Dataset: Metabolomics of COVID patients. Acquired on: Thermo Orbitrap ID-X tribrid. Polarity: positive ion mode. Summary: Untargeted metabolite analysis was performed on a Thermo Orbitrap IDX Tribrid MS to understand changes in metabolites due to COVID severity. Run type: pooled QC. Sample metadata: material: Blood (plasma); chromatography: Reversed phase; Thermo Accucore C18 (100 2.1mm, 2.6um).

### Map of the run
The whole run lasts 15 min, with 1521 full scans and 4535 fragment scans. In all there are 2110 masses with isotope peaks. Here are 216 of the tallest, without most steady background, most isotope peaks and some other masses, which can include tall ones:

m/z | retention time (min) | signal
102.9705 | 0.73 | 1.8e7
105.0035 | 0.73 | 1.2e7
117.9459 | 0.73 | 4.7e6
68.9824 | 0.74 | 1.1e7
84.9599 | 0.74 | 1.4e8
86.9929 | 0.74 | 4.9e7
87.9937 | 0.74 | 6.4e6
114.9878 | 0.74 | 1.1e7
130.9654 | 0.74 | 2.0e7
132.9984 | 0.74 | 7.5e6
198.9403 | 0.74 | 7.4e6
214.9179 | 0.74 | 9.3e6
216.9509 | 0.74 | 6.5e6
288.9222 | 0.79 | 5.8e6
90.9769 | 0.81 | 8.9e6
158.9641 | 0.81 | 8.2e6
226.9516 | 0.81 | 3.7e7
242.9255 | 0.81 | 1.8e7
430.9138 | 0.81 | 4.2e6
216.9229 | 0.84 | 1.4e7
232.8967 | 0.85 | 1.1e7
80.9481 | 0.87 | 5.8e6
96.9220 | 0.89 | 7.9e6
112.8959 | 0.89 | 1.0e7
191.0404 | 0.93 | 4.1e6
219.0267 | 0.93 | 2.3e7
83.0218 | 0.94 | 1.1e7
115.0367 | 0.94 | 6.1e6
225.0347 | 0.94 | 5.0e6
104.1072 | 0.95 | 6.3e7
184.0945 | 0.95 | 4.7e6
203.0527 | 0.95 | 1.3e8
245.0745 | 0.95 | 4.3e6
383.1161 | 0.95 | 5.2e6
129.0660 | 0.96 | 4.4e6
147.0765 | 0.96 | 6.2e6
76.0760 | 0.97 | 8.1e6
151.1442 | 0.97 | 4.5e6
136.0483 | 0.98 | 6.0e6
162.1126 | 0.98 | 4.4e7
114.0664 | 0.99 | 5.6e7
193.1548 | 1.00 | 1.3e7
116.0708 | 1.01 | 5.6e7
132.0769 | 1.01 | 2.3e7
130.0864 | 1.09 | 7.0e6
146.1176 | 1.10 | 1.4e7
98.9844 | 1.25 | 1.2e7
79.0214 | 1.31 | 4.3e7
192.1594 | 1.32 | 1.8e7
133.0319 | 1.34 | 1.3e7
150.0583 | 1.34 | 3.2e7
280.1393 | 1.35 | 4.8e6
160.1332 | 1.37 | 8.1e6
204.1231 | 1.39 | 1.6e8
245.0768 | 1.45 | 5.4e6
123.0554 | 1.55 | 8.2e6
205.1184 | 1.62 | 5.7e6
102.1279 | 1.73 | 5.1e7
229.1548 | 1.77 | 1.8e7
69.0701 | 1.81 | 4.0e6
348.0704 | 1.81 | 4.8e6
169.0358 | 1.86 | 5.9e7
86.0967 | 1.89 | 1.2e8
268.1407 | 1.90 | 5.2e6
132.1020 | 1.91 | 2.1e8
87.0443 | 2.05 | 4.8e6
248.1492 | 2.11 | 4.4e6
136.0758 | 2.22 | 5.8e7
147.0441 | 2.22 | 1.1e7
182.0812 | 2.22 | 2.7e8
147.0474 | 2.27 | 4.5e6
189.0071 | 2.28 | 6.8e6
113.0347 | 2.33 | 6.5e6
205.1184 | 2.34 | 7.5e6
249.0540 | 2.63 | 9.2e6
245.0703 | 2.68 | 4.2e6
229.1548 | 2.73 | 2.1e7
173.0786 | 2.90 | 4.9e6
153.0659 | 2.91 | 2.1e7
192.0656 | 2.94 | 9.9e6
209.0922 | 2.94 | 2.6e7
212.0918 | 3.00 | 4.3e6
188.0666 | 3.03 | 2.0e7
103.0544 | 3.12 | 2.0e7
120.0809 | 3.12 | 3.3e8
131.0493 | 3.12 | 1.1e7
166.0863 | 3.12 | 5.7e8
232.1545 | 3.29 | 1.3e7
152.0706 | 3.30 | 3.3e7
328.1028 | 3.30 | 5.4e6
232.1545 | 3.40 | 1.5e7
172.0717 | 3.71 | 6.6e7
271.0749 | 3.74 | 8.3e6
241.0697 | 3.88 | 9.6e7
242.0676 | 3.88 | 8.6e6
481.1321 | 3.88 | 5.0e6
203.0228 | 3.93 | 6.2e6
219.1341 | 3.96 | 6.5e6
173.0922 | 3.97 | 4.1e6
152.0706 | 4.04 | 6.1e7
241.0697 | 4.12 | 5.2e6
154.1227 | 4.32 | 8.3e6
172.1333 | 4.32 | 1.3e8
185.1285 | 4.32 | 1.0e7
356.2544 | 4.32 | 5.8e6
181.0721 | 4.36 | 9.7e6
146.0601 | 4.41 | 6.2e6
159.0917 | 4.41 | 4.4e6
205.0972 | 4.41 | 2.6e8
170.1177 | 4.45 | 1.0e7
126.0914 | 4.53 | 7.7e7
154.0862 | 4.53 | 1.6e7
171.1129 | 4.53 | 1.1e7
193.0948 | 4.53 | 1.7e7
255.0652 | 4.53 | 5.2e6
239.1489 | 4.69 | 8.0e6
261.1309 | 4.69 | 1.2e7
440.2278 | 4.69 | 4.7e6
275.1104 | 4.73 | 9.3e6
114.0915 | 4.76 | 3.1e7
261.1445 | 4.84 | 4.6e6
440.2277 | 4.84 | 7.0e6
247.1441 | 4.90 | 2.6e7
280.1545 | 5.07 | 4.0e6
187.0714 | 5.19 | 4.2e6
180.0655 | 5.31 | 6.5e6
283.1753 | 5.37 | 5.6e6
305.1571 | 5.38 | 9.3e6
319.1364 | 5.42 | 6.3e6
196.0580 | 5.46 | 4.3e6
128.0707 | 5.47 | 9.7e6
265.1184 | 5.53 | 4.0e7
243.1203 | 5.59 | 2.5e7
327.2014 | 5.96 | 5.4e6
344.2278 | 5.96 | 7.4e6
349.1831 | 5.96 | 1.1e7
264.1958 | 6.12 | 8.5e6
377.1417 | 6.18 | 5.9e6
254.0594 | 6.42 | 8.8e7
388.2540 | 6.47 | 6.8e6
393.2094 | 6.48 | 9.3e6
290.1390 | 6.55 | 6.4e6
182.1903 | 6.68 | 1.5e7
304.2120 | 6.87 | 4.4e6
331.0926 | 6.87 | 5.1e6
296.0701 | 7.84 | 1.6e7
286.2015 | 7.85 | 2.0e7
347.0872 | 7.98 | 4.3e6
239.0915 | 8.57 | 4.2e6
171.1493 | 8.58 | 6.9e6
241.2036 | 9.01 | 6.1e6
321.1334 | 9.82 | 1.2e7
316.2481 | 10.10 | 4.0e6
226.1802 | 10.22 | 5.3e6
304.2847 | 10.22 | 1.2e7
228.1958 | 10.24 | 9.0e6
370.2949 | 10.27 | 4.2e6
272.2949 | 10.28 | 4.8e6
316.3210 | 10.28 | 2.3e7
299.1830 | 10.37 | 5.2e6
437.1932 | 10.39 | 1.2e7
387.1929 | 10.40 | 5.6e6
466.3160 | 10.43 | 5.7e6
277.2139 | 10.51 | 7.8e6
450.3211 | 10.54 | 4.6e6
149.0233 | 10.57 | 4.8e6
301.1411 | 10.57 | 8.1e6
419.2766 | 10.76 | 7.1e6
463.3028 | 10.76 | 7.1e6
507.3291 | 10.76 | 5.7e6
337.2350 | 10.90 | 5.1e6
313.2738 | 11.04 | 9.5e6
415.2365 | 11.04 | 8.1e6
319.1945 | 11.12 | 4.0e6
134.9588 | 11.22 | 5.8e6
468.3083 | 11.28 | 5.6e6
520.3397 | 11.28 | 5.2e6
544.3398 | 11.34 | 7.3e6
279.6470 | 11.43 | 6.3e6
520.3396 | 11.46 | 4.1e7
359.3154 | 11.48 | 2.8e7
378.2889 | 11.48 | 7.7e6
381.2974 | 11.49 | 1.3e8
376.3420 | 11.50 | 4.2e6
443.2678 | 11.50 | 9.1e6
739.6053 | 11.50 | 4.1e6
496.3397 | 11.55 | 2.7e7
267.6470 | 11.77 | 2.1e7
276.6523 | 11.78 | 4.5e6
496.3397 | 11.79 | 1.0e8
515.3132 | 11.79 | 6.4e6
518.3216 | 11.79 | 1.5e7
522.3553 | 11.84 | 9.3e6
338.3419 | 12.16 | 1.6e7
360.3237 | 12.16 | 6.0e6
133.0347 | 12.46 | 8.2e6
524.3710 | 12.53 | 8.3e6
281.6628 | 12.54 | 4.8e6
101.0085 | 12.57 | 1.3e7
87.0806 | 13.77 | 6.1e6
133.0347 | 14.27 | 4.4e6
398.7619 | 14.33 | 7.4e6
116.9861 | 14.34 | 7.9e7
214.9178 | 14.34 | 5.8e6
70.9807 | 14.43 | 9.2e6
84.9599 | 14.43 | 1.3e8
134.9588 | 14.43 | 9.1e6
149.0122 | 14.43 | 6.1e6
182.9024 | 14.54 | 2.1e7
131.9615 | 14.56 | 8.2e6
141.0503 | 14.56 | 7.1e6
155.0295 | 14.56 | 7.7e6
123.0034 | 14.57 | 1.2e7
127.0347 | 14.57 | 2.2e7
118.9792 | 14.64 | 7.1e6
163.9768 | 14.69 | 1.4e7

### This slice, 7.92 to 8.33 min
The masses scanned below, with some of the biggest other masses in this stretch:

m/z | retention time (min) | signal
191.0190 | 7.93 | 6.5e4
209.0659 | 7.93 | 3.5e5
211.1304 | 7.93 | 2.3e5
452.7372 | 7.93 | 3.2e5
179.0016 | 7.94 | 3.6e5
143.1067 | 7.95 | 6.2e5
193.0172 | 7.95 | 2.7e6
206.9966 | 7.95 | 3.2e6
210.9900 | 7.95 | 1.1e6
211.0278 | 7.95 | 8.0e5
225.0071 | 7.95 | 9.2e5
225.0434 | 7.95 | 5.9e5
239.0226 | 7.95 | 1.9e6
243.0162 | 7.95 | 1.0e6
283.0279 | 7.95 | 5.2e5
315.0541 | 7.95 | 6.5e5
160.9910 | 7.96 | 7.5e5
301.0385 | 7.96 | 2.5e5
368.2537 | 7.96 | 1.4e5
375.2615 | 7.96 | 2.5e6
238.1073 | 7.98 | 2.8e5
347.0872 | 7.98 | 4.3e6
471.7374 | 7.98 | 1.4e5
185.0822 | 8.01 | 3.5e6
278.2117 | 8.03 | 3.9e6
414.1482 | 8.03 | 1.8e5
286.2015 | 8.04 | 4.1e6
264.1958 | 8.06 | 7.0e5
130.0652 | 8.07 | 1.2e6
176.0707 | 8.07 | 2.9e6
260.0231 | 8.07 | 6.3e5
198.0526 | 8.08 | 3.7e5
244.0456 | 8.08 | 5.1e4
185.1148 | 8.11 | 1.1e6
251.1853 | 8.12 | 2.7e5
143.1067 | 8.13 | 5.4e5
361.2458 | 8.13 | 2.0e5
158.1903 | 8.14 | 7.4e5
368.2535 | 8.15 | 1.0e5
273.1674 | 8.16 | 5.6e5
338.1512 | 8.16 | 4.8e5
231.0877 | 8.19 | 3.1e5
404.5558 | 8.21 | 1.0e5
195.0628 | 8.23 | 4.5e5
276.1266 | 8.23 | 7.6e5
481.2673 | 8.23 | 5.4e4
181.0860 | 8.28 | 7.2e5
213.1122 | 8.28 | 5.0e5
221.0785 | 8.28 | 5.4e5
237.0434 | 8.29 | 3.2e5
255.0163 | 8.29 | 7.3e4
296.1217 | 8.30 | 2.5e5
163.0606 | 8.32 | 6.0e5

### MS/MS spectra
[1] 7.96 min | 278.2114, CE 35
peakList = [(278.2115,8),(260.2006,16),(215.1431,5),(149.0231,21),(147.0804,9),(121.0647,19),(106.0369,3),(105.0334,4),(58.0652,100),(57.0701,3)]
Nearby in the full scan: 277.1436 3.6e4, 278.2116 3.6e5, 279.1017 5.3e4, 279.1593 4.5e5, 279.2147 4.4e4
Neutral formula C17H27NO2 ([M+H]+); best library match Venlafaxine, SMILES COc1ccc(C(CN(C)C)C2(O)CCCCC2)cc1. Alternative with the same formula: Zenidolol (Cc1ccc(OCC(O)C(C)NC(C)C)c2c1CCC2).
Fragment ions:
  58.0652 = C3H8N+
  121.0647 = C8H9O+
  147.0804 = C10H11O+
  215.1431 = C15H19O+
  260.2006 = C17H26NO+ (H2O lost)
  278.2115 = precursor

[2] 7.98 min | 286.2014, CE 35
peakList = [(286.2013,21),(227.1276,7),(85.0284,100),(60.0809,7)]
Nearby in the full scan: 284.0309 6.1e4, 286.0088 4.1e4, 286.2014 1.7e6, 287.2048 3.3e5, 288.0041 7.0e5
The ion is C15H28NO4+. Likely class: Fatty Acyls.
Fragment ions:
  60.0809 = C3H10N+
  85.0284 = C4H5O2+
  227.1276 = C12H19O4+ (C3H9N lost)
  286.2013 = precursor

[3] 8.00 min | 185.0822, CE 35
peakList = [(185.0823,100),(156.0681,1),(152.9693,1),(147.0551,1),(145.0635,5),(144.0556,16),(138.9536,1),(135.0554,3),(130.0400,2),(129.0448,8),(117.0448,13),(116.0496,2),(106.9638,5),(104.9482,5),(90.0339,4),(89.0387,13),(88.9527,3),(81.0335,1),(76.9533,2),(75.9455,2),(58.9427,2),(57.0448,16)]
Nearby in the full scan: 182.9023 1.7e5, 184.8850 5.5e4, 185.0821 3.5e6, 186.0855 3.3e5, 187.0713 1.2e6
The ion is C10H9N4+.
Fragment ions:
  57.0448 = C2H5N2+
  89.0387 = C7H5+ (C3H4N4 lost)
  90.0339 = C6H4N+ (C4H5N3 lost)
  116.0496 = C8H6N+ (C2H3N3 lost)
  117.0448 = C7H5N2+ (C3H4N2 lost)
  129.0448 = C8H5N2+ (C2H4N2 lost)
  130.0400 = C7H4N3+ (C3H5N lost)
  144.0556 = C8H6N3+ (C2H3N lost)
  145.0635 = C8H7N3+•
  185.0823 = precursor

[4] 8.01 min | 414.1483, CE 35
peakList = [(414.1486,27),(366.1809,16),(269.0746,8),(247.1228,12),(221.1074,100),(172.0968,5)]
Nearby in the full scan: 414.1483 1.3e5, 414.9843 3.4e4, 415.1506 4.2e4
Likely formula C21H23N3O4S ([M+H]+, ion C21H24N3O4S+).
Fragment ions:
  172.0968 = C8H14NO3+
  221.1074 = C15H13N2+
  247.1228 = C17H15N2+
  269.0746 = C15H13N2OS+
  366.1809 = C21H24N3O3+ (OS lost)
  414.1486 = precursor
Chance of each structure for C21H23N3O4S [M+H]+:
  O=C(O)COCCN1CCN(C2=Nc3ccccc3S(=O)c3ccccc32)CC1 (in silico): 20%
  something else: 80%

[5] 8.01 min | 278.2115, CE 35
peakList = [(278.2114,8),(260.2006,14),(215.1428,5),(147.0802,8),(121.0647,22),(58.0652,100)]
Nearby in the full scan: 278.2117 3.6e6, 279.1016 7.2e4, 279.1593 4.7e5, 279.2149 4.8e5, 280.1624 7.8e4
Venlafaxine, C17H27NO2, [M+H]+, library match (level 2). SMILES COc1ccc(C(CN(C)C)C2(O)CCCCC2)cc1 Ambiguous: Zenidolol (Cc1ccc(OCC(O)C(C)NC(C)C)c2c1CCC2) fits too. Class: Phenol ethers.
Fragment ions:
  58.0652 = C3H8N+
  121.0647 = C8H9O+
  147.0802 = C10H11O+
  215.1428 = C15H19O+
  260.2006 = C17H26NO+ (H2O lost)
  278.2114 = precursor

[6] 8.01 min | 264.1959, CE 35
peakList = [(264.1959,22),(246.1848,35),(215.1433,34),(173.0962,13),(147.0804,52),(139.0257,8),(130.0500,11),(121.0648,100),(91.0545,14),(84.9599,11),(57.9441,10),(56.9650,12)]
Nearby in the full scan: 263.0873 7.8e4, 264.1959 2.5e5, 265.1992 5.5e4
[M+H]+ of C16H25NO2. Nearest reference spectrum N-Desmethylvenlafaxine, CNCC(c1ccc(OC)cc1)C1(O)CCCCC1; the fit is partial, so an isomer is as likely.
Fragment ions:
  91.0545 = C7H7+
  121.0648 = C8H9O+
  147.0804 = C10H11O+
  215.1433 = C15H19O+
  246.1848 = C16H24NO+ (H2O lost)
  264.1959 = precursor

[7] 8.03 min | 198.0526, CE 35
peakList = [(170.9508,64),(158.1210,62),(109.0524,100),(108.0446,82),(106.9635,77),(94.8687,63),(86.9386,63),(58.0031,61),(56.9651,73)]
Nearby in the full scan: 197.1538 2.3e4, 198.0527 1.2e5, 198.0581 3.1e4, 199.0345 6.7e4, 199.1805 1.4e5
The ion is C10H9NNaO2+. This ion alone may not settle the call. Some main peaks are unassigned, so the spectrum may be mixed.

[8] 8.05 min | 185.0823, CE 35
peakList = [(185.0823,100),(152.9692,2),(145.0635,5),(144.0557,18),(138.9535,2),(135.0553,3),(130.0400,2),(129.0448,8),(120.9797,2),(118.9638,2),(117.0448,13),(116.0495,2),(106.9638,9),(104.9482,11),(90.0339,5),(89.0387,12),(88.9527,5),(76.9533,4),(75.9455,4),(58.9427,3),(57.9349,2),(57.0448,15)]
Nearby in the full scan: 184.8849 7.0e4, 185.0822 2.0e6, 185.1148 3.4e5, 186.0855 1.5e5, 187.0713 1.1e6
The ion is C10H9N4+.
Fragment ions:
  57.0448 = C2H5N2+
  89.0387 = C7H5+ (C3H4N4 lost)
  90.0339 = C6H4N+ (C4H5N3 lost)
  116.0495 = C8H6N+ (C2H3N3 lost)
  117.0448 = C7H5N2+ (C3H4N2 lost)
  129.0448 = C8H5N2+ (C2H4N2 lost)
  130.0400 = C7H4N3+ (C3H5N lost)
  144.0557 = C8H6N3+ (C2H3N lost)
  145.0635 = C8H7N3+•
  185.0823 = precursor

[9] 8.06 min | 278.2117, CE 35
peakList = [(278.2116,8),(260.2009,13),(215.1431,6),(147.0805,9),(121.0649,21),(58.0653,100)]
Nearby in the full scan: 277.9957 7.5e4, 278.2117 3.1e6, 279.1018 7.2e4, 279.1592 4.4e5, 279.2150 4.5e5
Putatively Venlafaxine (C17H27NO2, [M+H]+): COc1ccc(C(CN(C)C)C2(O)CCCCC2)cc1 Ambiguous: Zenidolol (Cc1ccc(OCC(O)C(C)NC(C)C)c2c1CCC2) fits too. Class: Phenol ethers.
Fragment ions:
  58.0653 = C3H8N+
  121.0649 = C8H9O+
  147.0805 = C10H11O+
  215.1431 = C15H19O+
  260.2009 = C17H26NO+ (H2O lost)
  278.2116 = precursor

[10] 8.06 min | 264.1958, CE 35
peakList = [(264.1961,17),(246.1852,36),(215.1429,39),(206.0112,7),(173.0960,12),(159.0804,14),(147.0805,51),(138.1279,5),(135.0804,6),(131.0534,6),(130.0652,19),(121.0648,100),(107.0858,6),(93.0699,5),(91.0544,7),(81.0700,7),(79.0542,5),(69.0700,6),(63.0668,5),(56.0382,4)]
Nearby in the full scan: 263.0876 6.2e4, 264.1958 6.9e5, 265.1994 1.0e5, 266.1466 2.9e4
Level 2: N-Desmethylvenlafaxine | C16H25NO2 | [M+H]+ | CNCC(c1ccc(OC)cc1)C1(O)CCCCC1. Class: Benzenoids / Phenol ethers.
Fragment ions:
  79.0542 = C6H7+
  81.0700 = C6H9+
  91.0544 = C7H7+ benzyl/tropylium
  93.0699 = C7H9+
  107.0858 = C8H11+
  121.0648 = C8H9O+
  135.0804 = C9H11O+
  138.1279 = C9H16N+
  147.0805 = C10H11O+
  215.1429 = C15H19O+
  246.1852 = C16H24NO+ (H2O lost)
  264.1961 = precursor

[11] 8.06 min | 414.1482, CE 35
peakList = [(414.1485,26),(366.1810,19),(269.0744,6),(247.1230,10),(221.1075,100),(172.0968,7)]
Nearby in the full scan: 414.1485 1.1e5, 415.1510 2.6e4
Likely formula C21H23N3O4S ([M+H]+, ion C21H24N3O4S+).
Fragment ions:
  172.0968 = C8H14NO3+
  221.1075 = C15H13N2+
  247.1230 = C17H15N2+
  269.0744 = C15H13N2OS+
  366.1810 = C21H24N3O3+ (OS lost)
  414.1485 = precursor
Chance of each structure for C21H23N3O4S [M+H]+:
  O=C(O)COCCN1CCN(C2=Nc3ccccc3S(=O)c3ccccc32)CC1 (in silico): 20%
  something else: 80%

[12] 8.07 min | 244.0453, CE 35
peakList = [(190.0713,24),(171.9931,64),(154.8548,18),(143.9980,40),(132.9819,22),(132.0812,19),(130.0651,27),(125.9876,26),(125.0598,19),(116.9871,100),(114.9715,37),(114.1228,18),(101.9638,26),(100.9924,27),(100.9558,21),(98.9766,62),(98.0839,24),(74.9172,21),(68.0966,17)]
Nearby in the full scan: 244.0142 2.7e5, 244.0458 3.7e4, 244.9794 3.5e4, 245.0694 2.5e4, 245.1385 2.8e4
Unassigned. The spectrum may be mixed.

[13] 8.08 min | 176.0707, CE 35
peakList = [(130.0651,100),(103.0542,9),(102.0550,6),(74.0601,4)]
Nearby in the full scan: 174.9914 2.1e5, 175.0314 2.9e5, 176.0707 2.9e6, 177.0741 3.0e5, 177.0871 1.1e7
Tentatively Indole-3-acetic acid, O=C(O)Cc1c[nH]c2ccccc12 (C10H9NO2, [M+H]+). Likely class: Indoles and derivatives.
Fragment ions:
  103.0542 = C8H7+ (C2H3NO2 lost)
  130.0651 = C9H8N+ (CH2O2 lost)
Chance of each structure for C10H9NO2 [M+H]+:
  Indole-3-acetic acid, O=C(O)Cc1c[nH]c2ccccc12: 58%
  something else: 42%

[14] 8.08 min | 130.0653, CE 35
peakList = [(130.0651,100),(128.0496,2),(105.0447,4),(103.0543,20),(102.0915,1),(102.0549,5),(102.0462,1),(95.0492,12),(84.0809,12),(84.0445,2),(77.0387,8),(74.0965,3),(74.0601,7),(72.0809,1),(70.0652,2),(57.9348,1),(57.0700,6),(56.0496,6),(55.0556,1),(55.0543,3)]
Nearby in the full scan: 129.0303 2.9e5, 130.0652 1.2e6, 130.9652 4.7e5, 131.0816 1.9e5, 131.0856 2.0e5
Elutes with scan 10, which has this ion among its fragments, so it may be a piece formed before the scan. From this scan alone: The ion is C9H8N+. Possibly formed in the source.

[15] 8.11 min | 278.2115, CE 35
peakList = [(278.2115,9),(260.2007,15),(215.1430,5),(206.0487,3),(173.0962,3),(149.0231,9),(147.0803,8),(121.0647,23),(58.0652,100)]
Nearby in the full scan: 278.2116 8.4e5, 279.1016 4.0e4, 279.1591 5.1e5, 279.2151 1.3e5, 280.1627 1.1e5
Level 2: Venlafaxine | C17H27NO2 | [M+H]+ | COc1ccc(C(CN(C)C)C2(O)CCCCC2)cc1 The spectrum does not separate it from Zenidolol (Cc1ccc(OCC(O)C(C)NC(C)C)c2c1CCC2). Compound class: Benzenoids / Phenol ethers.
Fragment ions:
  58.0652 = C3H8N+
  121.0647 = C8H9O+
  147.0803 = C10H11O+
  215.1430 = C15H19O+
  260.2007 = C17H26NO+ (H2O lost)
  278.2115 = precursor

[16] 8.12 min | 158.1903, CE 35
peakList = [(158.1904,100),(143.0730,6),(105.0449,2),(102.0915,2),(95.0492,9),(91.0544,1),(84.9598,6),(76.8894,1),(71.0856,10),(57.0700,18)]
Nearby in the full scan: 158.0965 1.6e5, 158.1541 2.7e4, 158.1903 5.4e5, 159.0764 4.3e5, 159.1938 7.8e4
The ion is C10H24N+. Likely class: Organonitrogen compounds.
Fragment ions:
  57.0700 = C4H9+
  71.0856 = C5H11+ (C5H13N lost)
  158.1904 = precursor

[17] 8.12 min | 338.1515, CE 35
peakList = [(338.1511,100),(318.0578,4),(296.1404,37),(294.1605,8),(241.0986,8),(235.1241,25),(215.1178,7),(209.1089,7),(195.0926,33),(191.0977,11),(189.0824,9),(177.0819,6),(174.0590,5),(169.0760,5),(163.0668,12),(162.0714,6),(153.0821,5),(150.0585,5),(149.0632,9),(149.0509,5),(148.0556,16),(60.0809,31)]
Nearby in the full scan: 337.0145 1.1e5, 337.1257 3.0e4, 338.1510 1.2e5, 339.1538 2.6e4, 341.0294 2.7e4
Likely formula C16H20FN3O4 ([M+H]+, ion C16H21FN3O4+). Likely class: Oxazinanes.
Fragment ions:
  60.0809 = C3H10N+
  148.0556 = C9H7FN+
  149.0509 = C8H6FN2+
  149.0632 = C9H8FN+•
  153.0821 = C8H10FN2+
  162.0714 = C10H9FN+
  163.0668 = C9H8FN2+
  169.0760 = C11H9N2+
  174.0590 = C10H7FN2+•
  177.0819 = C10H10FN2+
  189.0824 = C11H10FN2+
  191.0977 = C11H12FN2+
  209.1089 = C11H14FN2O+
  215.1178 = C13H15N2O+
  235.1241 = C13H16FN2O+
  241.0986 = C11H14FN2O3+ (C5H7NO lost)
  294.1605 = C15H21FN3O2+ (CO2 lost)
  296.1404 = C14H19FN3O3+ (C2H2O lost)
  338.1511 = precursor

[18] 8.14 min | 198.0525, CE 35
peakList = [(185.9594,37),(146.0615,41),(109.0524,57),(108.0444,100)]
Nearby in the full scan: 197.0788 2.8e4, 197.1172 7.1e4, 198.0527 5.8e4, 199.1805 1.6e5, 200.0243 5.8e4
Appears at about the same time as scan 13, and the two masses fit one molecule, C10H9NO2, as [M+H]+ there and [M+Na]+ here. So this ion is probably C10H9NNaO2+.
Fragment ions:
  108.0444 = C6H6NO+ (C4H3NaO lost)
  109.0524 = C6H7NO+•

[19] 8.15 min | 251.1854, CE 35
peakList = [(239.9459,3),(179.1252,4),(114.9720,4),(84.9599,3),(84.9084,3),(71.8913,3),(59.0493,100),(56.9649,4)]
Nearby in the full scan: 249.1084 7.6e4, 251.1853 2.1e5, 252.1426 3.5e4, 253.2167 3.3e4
Ion formula probably C12H27O5+.
Fragment ions:
  59.0493 = C3H7O+
Chance of each structure for C12H26O5 [M+H]+:
  Tetrapropylene glycol, CC(O)COC(C)COC(C)COC(C)CO: 23%
  CC(O)COC(C)COCC(C)OCC(C)O: 5%
  something else: 72%

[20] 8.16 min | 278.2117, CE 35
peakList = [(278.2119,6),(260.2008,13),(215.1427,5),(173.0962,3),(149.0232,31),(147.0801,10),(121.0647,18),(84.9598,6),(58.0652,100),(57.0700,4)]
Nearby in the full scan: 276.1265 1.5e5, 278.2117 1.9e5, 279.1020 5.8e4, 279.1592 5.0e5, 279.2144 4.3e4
C17H27NO2, seen as [M+H]+; assigned to Venlafaxine, COc1ccc(C(CN(C)C)C2(O)CCCCC2)cc1.
Fragment ions:
  57.0700 = C4H9+
  58.0652 = C3H8N+ dimethyliminium
  121.0647 = C8H9O+
  147.0801 = C10H11O+
  215.1427 = C15H19O+
  260.2008 = C17H26NO+ (H2O lost)
  278.2119 = precursor
Chance of each structure for C17H27NO2 [M+H]+:
  Venlafaxine, COc1ccc(C(CN(C)C)C2(O)CCCCC2)cc1: 92%
  something else: 8%

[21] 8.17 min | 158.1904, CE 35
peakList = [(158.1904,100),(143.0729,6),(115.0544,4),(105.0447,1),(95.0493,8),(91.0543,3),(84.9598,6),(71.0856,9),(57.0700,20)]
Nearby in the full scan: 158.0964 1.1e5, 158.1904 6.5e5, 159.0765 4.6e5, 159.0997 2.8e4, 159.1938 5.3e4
The ion is C10H24N+. Likely class: Organonitrogen compounds.
Fragment ions:
  57.0700 = C4H9+
  71.0856 = C5H11+ (C5H13N lost)
  158.1904 = precursor

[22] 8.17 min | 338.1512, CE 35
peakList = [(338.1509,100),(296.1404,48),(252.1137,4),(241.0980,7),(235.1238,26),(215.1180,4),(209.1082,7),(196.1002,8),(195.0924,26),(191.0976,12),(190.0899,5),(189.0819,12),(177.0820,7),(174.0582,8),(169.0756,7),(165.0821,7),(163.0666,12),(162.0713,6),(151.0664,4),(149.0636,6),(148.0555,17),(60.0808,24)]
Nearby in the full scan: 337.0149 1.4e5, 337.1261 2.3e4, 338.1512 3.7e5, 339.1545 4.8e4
Likely formula C16H20FN3O4 ([M+H]+, ion C16H21FN3O4+). Likely class: Oxazinanes.
Fragment ions:
  60.0808 = C3H10N+
  148.0555 = C9H7FN+
  149.0636 = C9H8FN+•
  151.0664 = C8H8FN2+
  162.0713 = C10H9FN+
  163.0666 = C9H8FN2+
  165.0821 = C9H10FN2+
  169.0756 = C11H9N2+
  174.0582 = C10H7FN2+•
  177.0820 = C10H10FN2+
  189.0819 = C11H10FN2+
  190.0899 = C11H11FN2+•
  191.0976 = C11H12FN2+
  209.1082 = C11H14FN2O+
  215.1180 = C13H15N2O+
  235.1238 = C13H16FN2O+
  296.1404 = C14H19FN3O3+ (C2H2O lost)
  338.1509 = precursor

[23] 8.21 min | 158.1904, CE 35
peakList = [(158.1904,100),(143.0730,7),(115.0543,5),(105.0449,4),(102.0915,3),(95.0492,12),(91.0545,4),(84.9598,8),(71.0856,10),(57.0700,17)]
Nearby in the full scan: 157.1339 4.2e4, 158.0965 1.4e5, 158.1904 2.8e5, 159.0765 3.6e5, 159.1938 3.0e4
The ion is C10H24N+.

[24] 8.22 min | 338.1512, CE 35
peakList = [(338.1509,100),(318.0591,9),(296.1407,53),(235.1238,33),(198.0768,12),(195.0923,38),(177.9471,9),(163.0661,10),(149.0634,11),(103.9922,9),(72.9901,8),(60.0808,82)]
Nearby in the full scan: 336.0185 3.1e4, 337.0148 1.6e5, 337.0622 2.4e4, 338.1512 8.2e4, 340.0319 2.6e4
Likely formula C16H20FN3O4 ([M+H]+, ion C16H21FN3O4+). Likely class: Oxazinanes.
Fragment ions:
  60.0808 = C3H10N+
  149.0634 = C9H8FN+•
  163.0661 = C9H8FN2+
  198.0768 = C9H12NO4+
  235.1238 = C13H16FN2O+
  296.1407 = C14H19FN3O3+ (C2H2O lost)
  338.1509 = precursor

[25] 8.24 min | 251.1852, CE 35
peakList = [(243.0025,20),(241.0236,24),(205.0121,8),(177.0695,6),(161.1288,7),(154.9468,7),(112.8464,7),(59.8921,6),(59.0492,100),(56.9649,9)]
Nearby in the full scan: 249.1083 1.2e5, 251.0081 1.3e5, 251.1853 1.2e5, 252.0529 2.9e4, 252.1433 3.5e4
Likely formula C12H26O5 ([M+H]+, ion C12H27O5+). The spectrum may be mixed.
Fragment ions:
  59.0492 = C3H7O+
Chance of each structure for C12H26O5 [M+H]+:
  Tetrapropylene glycol, CC(O)COC(C)COC(C)COC(C)CO: 20%
  CC(O)COC(C)COCC(C)OCC(C)O: 5%
  COCCOCC(C)OC(C)COCCOC: 3%
  something else: 72%

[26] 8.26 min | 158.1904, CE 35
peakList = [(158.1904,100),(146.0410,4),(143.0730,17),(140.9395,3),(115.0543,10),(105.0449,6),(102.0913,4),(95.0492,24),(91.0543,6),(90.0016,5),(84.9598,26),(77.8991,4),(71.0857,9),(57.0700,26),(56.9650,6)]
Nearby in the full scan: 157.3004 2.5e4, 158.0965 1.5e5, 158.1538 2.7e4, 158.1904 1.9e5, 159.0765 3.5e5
The ion is C10H24N+.

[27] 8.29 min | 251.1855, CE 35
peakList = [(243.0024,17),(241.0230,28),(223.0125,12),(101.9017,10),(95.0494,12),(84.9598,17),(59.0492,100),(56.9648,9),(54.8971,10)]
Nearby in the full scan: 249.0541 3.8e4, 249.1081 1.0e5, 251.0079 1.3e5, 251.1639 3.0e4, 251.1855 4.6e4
Likely formula C12H26O5 ([M+H]+, ion C12H27O5+). The spectrum may be mixed.
Fragment ions:
  59.0492 = C3H7O+
  95.0494 = C6H7O+
Chance of each structure for C12H26O5 [M+H]+:
  Tetrapropylene glycol, CC(O)COC(C)COC(C)COC(C)CO: 20%
  CC(O)COC(C)COCC(C)OCC(C)O: 5%
  COCCOCC(C)OC(C)COCCOC: 3%
  something else: 72%

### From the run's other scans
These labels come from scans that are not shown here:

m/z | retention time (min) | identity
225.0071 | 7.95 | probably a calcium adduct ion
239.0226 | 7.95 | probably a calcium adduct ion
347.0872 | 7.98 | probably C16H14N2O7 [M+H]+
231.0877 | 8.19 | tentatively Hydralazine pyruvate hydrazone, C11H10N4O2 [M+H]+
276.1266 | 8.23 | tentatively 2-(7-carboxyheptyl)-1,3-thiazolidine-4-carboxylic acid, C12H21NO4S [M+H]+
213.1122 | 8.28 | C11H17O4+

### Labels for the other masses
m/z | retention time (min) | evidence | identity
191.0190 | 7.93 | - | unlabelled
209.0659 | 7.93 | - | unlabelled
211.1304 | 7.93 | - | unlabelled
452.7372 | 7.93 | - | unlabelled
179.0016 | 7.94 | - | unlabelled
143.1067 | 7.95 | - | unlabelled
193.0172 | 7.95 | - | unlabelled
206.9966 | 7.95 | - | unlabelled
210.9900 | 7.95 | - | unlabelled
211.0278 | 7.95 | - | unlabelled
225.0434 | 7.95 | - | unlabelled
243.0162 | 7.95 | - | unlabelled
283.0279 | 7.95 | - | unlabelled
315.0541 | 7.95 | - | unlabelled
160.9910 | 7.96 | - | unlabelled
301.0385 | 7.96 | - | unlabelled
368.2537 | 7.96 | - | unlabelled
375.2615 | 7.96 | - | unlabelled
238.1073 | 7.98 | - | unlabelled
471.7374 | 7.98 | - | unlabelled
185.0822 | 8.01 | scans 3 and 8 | C10H9N4+
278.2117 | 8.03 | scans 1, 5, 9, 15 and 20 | putatively Venlafaxine or an isomer, C17H27NO2 [M+H]+
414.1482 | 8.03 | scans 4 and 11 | probably C21H23N3O4S [M+H]+
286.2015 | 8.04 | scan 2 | C15H28NO4+
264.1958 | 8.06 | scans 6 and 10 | putatively N-Desmethylvenlafaxine, C16H25NO2 [M+H]+
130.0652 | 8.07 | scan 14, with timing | C9H8N+, probably an in-source fragment of the molecule that gives 176.0707 (tentatively Indole-3-acetic acid)
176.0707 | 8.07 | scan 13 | tentatively Indole-3-acetic acid, C10H9NO2 [M+H]+
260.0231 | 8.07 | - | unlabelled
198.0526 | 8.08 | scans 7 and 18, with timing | probably [M+Na]+ of the molecule that gives 176.0707 (tentatively Indole-3-acetic acid)
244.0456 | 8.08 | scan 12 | unlabelled
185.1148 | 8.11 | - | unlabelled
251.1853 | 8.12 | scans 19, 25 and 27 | probably C12H26O5 [M+H]+ (the spectrum may be mixed)
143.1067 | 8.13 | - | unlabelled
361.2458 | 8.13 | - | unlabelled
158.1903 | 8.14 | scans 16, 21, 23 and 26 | C10H24N+
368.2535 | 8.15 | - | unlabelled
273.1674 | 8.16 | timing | probably [M+Na]+ of the molecule that gives 251.1853 (C12H26O5)
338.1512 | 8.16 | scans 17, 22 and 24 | probably C16H20FN3O4 [M+H]+
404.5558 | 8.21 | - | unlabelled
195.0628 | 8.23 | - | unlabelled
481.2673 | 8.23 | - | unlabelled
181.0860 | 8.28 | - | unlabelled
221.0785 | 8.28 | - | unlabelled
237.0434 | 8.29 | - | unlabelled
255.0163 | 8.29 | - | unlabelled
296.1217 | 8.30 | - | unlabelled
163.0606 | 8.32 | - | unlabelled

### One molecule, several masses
- At 8.07 min, 3 masses probably come from one molecule, tentatively Indole-3-acetic acid (C10H9NO2): 176.0707 [M+H]+, 198.0526 [M+Na]+ and 130.0652 fragment.
- At 8.12 min, 2 masses probably come from one molecule, C12H26O5: 251.1853 [M+H]+ and 273.1674 [M+Na]+.